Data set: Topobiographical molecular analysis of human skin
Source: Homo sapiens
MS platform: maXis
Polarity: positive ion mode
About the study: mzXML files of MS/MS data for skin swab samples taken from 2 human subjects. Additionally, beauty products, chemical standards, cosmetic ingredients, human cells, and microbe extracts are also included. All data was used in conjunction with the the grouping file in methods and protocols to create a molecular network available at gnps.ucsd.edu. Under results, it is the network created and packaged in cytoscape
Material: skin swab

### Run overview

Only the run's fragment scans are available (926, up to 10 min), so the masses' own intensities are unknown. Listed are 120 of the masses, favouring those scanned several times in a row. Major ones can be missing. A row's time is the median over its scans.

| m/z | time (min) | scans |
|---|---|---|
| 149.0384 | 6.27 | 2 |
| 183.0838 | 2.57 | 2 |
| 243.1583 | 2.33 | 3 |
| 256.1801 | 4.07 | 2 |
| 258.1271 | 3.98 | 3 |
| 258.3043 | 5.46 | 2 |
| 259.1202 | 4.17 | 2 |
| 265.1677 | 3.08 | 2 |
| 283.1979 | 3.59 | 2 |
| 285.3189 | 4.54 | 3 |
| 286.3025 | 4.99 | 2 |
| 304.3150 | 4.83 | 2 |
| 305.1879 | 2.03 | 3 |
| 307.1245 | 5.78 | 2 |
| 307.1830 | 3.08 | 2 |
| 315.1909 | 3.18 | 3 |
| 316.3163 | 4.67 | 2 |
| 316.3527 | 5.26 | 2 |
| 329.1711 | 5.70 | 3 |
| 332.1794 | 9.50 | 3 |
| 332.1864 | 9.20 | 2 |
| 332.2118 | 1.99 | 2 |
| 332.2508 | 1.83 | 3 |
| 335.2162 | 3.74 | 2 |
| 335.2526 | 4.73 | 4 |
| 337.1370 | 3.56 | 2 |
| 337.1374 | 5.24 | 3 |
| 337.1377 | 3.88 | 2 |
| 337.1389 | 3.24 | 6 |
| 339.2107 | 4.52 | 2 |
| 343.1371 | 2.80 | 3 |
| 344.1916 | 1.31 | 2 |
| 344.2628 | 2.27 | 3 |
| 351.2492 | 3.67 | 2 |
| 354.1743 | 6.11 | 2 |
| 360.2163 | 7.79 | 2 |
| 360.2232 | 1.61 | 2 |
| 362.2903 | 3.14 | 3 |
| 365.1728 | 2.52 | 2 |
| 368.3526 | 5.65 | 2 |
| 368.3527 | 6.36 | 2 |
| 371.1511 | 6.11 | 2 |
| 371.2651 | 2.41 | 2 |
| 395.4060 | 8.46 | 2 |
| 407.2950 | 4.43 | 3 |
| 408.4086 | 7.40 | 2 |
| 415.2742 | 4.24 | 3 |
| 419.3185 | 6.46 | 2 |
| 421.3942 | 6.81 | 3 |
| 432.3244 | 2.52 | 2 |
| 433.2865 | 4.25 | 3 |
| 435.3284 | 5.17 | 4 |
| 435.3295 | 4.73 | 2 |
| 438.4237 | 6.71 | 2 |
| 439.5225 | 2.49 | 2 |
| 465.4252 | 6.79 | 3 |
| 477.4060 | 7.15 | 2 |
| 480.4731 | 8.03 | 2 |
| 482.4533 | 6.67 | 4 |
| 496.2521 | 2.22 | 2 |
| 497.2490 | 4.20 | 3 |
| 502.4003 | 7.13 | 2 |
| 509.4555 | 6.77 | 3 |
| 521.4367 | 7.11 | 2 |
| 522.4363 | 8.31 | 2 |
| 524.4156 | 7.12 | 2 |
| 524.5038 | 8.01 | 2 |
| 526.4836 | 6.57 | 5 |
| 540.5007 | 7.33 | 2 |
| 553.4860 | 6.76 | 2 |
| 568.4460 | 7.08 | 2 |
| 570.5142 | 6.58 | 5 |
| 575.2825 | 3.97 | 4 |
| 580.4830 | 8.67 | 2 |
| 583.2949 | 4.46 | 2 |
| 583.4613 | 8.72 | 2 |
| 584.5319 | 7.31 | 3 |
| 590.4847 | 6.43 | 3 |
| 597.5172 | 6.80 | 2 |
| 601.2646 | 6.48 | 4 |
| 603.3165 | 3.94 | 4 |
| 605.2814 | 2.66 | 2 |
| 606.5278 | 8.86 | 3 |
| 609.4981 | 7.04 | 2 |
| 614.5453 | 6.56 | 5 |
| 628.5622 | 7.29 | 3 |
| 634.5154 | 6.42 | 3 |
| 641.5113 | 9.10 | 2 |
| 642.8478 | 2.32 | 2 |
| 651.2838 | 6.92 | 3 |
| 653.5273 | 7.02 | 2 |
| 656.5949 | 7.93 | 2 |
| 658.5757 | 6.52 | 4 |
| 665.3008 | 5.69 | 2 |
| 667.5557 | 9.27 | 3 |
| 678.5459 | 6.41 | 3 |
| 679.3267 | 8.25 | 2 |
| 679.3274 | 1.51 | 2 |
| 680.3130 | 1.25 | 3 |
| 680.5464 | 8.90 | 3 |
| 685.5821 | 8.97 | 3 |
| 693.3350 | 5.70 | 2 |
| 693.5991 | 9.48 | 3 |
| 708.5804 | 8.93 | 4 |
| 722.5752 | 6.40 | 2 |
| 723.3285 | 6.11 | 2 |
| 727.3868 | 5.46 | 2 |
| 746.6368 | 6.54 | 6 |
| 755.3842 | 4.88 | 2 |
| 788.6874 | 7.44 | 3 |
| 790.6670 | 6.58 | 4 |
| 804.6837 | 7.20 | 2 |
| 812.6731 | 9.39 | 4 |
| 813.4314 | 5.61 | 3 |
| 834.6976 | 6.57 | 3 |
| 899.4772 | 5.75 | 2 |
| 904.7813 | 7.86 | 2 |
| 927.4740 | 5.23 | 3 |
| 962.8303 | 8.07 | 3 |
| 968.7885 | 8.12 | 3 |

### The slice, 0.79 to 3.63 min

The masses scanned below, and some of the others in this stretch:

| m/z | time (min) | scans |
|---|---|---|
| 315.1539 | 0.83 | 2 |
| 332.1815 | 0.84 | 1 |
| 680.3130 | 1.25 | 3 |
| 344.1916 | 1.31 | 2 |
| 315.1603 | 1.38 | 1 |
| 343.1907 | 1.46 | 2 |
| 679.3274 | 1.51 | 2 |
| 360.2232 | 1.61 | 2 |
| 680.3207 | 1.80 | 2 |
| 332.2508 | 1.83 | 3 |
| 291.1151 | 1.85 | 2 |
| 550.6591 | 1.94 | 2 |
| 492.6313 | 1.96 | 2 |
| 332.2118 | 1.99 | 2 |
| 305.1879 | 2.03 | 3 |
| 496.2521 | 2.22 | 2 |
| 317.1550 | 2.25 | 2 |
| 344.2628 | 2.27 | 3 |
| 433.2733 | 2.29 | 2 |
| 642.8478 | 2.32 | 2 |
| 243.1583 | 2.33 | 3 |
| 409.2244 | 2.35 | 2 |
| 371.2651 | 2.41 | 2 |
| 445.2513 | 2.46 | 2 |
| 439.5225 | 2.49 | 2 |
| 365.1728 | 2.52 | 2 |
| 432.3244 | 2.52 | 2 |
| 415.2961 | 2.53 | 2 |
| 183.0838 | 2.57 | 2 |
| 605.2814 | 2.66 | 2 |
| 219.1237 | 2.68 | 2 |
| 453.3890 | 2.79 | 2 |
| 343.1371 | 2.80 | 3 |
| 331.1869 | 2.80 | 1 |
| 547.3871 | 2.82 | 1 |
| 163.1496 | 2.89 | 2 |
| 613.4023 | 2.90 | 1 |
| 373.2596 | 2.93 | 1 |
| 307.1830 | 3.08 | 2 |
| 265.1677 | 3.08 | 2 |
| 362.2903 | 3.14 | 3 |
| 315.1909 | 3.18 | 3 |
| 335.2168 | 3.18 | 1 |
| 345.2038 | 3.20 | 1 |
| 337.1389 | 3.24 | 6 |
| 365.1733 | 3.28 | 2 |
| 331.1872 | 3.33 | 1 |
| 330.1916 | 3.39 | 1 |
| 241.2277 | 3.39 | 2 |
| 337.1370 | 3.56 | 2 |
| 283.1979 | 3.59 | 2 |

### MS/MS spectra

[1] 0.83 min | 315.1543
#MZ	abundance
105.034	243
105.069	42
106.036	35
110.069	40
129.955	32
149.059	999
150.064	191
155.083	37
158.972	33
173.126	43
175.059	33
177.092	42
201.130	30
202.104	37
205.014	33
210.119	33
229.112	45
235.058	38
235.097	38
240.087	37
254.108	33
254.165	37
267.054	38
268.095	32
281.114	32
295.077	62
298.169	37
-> Ion formula probably C17H24NaO4+. Confidence 0.54.
Ranked candidates for C17H24O4 [M+Na]+:
  19% 2-octanoyloxyethyl benzoate, CCCCCCCC(=O)OCCOC(=O)c1ccccc1
  5% 2-(2-ethylhexanoyloxy)ethyl benzoate, CCCCC(CC)C(=O)OCCOC(=O)c1ccccc1
  76% something else
Peak formulas, by exact mass:
  m/z 149.059 C9H9O2+
  m/z 105.069 C8H9+
  m/z 105.034 C7H5O+

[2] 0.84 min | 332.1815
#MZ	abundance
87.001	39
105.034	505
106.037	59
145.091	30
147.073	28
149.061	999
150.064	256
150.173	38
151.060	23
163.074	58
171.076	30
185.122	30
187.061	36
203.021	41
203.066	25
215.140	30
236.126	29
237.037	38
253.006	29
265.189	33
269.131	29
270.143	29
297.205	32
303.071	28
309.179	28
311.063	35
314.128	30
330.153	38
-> Ion formula probably C19H26NO4+. A better scan would help confirm this. Confidence 0.60.
Peak formulas, by exact mass:
  m/z 163.074 C10H11O2+
  m/z 149.061 C9H9O2+
  m/z 105.034 C7H5O+

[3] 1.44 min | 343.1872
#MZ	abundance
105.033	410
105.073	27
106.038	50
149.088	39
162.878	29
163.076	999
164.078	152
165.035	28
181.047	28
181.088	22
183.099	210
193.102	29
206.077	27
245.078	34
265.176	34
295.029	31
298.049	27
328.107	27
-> Ion formula probably C21H27O4+. A better scan would help confirm this. Confidence 0.76.
Peak formulas, by exact mass:
  m/z 183.099 C10H15O3+
  m/z 163.076 C10H11O2+
  m/z 105.033 C7H5O+

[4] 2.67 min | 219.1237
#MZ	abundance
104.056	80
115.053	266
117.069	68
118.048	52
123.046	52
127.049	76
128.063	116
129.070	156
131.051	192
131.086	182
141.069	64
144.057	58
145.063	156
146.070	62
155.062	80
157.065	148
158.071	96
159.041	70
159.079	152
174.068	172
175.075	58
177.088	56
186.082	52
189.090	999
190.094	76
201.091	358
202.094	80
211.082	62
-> Ion formula probably C10H19O5+. A better scan would help confirm this. Much of the strong signal is not assigned to this ion.

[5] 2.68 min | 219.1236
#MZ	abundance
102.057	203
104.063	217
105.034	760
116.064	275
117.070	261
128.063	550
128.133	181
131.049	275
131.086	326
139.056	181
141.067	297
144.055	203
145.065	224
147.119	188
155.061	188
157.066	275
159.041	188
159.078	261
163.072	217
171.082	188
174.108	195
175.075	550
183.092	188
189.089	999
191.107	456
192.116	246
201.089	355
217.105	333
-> Ion formula probably C10H19O5+. A better scan would help confirm this.

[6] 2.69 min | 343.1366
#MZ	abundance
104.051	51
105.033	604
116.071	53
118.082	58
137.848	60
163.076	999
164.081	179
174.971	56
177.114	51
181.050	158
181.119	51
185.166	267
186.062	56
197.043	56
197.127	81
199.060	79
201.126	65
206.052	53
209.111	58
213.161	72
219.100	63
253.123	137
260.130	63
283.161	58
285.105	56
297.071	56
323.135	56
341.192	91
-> Ion formula probably C17H19N4O4+. A better scan would help confirm this. Confidence 0.75.
Peak formulas, by exact mass:
  m/z 219.100 C13H15O3+
  m/z 201.126 C14H17O+
  m/z 199.060 C10H7N4O+
  m/z 163.076 C10H11O2+
  m/z 116.071 C5H10NO2+
  m/z 105.033 C7H5O+
  m/z 104.051 C7H6N+

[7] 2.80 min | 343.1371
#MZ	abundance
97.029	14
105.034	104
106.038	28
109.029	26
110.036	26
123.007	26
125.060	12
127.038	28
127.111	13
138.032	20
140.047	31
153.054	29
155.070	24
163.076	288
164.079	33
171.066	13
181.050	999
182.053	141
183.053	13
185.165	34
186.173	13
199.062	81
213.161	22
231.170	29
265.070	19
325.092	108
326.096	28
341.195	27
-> Ion formula probably C17H19N4O4+. A better scan would help confirm this. Confidence 0.68.
Peak formulas, by exact mass:
  m/z 163.076 C10H11O2+
  m/z 105.034 C7H5O+

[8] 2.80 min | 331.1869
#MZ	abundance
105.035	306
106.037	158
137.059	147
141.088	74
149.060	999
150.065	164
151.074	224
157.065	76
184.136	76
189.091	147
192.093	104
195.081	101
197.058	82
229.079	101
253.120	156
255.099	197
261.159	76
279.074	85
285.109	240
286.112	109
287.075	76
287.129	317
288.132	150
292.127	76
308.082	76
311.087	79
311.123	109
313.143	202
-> Ion formula probably C20H27O4+. A better scan would help confirm this. Confidence 0.76.
Peak formulas, by exact mass:
  m/z 287.129 C17H19O4+ (C3H8 lost)
  m/z 253.120 C17H17O2+
  m/z 189.091 C12H13O2+
  m/z 157.065 C11H9O+
  m/z 151.074 C9H11O2+
  m/z 149.060 C9H9O2+
  m/z 137.059 C8H9O2+

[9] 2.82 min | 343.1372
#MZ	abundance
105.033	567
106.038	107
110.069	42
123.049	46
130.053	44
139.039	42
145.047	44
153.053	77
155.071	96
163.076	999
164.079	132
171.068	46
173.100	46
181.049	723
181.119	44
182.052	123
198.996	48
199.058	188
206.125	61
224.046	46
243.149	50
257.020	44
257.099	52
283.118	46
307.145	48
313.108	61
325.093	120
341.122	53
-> Ion formula probably C17H19N4O4+. A better scan would help confirm this. Confidence 0.64.
Peak formulas, by exact mass:
  m/z 283.118 C15H15N4O2+ (C2H4O2 lost)
  m/z 257.099 C13H13N4O2+ (C4H6O2 lost)
  m/z 243.149 C15H19N2O+ (C2N2O3 lost)
  m/z 163.076 C10H11O2+
  m/z 155.071 C8H11O3+
  m/z 153.053 C8H9O3+
  m/z 139.039 C7H7O3+
  m/z 110.069 C5H8N3+
  m/z 105.033 C7H5O+

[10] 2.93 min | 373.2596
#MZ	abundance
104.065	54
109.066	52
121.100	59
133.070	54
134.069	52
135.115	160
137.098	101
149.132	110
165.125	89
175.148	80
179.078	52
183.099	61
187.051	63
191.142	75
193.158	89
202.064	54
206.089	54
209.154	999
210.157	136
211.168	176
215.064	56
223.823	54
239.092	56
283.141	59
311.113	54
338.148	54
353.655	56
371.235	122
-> Ion formula probably C20H37O6+. Confidence 0.61.
Peak formulas, by exact mass:
  m/z 211.168 C13H23O2+
  m/z 209.154 C13H21O2+
  m/z 193.158 C13H21O+
  m/z 191.142 C13H19O+
  m/z 183.099 C10H15O3+
  m/z 175.148 C13H19+
  m/z 165.125 C11H17O+
  m/z 149.132 C11H17+
  m/z 135.115 C10H15+
  m/z 121.100 C9H13+

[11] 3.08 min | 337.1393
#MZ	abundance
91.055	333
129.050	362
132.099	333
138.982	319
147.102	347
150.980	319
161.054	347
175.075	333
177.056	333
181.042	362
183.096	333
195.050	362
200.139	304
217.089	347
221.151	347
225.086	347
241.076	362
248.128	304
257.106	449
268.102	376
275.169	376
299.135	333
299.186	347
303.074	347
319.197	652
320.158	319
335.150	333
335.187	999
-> Ion formula probably C19H22NaO4+. Another ion of the same compound would help confirm this.

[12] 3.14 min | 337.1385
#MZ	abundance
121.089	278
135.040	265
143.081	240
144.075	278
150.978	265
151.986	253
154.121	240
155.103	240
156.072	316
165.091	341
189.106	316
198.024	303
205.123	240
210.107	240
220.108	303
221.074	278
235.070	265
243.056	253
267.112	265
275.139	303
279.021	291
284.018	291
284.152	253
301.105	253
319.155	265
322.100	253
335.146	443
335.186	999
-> Ion formula probably C19H22NaO4+. Another ion of the same compound would help confirm this.

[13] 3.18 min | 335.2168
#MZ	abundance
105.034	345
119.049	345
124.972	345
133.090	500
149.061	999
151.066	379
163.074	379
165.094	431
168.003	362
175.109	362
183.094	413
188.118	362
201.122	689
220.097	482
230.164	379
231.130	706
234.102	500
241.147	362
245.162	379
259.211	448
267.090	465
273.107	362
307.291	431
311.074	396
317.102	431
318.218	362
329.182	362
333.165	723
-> Ion formula probably C18H32NaO4+. Another ion of the same compound would help confirm this. Much of the strong signal is not assigned to this ion.

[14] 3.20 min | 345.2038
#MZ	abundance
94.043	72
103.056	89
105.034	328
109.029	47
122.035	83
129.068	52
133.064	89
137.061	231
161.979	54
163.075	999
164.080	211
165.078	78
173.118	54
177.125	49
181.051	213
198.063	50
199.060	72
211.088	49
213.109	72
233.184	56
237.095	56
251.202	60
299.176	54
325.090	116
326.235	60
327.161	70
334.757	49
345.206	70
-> Ion formula probably C21H29O4+. A better scan would help confirm this. Confidence 0.74.
Peak formulas, by exact mass:
  m/z 345.206 C21H29O4+ precursor
  m/z 213.109 C11H17O4+
  m/z 177.125 C12H17O+
  m/z 173.118 C9H17O3+
  m/z 163.075 C10H11O2+
  m/z 133.064 C9H9O+
  m/z 129.068 C10H9+
  m/z 109.029 C6H5O2+
  m/z 105.034 C7H5O+

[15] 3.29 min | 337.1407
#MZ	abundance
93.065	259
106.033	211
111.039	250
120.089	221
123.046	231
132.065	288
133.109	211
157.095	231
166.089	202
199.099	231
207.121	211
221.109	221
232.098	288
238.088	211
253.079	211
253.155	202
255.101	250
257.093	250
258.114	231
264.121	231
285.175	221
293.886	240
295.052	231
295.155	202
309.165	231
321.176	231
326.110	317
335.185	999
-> Ion formula C19H22NaO4+; adduct and structure open. Another ion of the same compound would help confirm this.

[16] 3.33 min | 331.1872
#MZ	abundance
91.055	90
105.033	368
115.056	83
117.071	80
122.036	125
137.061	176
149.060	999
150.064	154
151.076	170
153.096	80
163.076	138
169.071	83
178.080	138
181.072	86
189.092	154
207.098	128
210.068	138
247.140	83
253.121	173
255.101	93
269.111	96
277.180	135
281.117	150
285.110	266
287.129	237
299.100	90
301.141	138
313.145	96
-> Ion formula probably C20H27O4+. A better scan would help confirm this. Confidence 0.67.
Peak formulas, by exact mass:
  m/z 301.141 C18H21O4+ (C2H6 lost)
  m/z 287.129 C17H19O4+ (C3H8 lost)
  m/z 277.180 C17H25O3+ (C3H2O lost)
  m/z 253.121 C17H17O2+
  m/z 189.092 C12H13O2+
  m/z 163.076 C10H11O2+
  m/z 151.076 C9H11O2+
  m/z 149.060 C9H9O2+
  m/z 137.061 C8H9O2+
  m/z 105.033 C7H5O+
  m/z 91.055 C7H7+

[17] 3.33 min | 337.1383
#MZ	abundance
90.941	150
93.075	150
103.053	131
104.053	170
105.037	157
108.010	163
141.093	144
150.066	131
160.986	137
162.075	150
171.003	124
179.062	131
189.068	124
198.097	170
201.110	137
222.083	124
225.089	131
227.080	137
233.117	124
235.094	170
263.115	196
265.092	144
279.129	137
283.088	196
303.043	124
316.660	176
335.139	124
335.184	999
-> Ion formula probably C19H22NaO4+. Another ion of the same compound would help confirm this.

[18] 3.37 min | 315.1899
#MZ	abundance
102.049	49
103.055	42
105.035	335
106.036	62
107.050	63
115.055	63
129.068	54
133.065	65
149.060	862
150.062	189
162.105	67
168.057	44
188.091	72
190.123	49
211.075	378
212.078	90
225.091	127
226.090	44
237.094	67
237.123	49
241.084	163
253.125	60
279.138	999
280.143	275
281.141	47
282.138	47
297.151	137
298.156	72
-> Likely calcium adduct ion: CaC12H32N2O3Na+. Confidence 0.53.

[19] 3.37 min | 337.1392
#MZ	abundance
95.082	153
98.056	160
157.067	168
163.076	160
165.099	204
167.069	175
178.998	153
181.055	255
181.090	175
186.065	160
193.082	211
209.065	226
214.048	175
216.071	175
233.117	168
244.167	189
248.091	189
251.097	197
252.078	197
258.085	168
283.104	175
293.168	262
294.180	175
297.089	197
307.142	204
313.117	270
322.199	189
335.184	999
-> Ion formula probably C19H22NaO4+. Another ion of the same compound would help confirm this.

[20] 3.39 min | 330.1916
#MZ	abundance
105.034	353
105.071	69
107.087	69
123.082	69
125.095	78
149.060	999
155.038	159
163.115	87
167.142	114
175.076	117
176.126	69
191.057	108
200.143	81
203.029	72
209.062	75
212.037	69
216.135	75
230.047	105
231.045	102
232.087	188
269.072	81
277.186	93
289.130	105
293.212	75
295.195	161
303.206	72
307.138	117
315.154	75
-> Ion formula probably C16H28NO6+. Confidence 0.60.
Peak formulas, by exact mass:
  m/z 216.135 C14H18NO+
  m/z 200.143 C14H18N+
  m/z 176.126 C8H18NO3+
  m/z 175.076 C11H11O2+
  m/z 167.142 C11H19O+
  m/z 149.060 C9H9O2+
  m/z 125.095 C8H13O+
  m/z 123.082 C8H11O+
  m/z 105.034 C7H5O+

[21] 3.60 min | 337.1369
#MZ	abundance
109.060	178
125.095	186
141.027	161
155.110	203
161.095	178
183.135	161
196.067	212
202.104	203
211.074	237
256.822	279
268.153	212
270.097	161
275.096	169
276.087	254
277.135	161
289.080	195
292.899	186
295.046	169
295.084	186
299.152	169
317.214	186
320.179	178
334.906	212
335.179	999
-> Ion formula probably C19H22NaO4+. Another ion of the same compound would help confirm this.

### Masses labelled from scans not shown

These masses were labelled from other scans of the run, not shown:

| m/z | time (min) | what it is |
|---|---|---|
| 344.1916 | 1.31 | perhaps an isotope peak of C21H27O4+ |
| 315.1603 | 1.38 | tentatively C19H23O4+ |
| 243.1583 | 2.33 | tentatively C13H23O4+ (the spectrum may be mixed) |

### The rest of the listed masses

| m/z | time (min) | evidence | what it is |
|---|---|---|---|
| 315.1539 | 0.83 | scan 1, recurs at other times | tentatively C17H24NaO4+ (perhaps background, or a peak's tail) |
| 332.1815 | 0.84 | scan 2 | tentatively C19H26NO4+ |
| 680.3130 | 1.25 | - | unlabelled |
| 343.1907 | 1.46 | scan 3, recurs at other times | tentatively C21H27O4+ (perhaps background, or a peak's tail) |
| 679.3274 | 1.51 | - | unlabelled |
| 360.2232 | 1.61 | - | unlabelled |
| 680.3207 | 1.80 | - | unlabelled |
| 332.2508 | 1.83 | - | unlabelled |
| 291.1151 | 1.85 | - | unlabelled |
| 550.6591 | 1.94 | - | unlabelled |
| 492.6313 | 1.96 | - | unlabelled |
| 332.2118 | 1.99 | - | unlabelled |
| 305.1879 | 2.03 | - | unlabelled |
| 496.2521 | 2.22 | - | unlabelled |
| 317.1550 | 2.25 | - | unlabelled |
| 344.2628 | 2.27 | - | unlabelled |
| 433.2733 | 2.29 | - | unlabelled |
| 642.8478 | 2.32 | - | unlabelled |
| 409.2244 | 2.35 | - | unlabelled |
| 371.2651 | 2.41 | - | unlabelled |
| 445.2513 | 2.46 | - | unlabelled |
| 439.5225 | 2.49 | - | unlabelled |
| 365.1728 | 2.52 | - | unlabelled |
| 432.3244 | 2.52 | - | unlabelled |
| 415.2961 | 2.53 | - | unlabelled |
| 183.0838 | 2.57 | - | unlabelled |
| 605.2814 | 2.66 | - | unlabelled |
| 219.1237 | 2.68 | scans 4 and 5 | tentatively C10H19O5+ (the spectrum may be mixed) |
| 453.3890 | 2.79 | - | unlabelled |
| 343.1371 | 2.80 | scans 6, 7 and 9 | tentatively C17H19N4O4+ |
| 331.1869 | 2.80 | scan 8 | tentatively C20H27O4+ |
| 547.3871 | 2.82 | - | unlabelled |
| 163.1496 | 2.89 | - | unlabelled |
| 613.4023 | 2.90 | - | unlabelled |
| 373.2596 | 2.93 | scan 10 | tentatively C20H37O6+ |
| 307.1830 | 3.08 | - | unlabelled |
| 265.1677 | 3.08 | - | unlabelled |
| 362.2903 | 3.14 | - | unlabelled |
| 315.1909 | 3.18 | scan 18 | probably a calcium adduct ion |
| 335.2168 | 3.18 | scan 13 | tentatively C18H32NaO4+ (the spectrum may be mixed) |
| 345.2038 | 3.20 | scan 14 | tentatively C21H29O4+ |
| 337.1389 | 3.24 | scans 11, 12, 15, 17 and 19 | tentatively C19H22NaO4+ |
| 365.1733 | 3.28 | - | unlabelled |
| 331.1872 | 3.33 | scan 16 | tentatively C20H27O4+ |
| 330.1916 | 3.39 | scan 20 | tentatively C16H28NO6+ |
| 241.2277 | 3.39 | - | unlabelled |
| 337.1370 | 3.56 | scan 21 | tentatively C19H22NaO4+ |
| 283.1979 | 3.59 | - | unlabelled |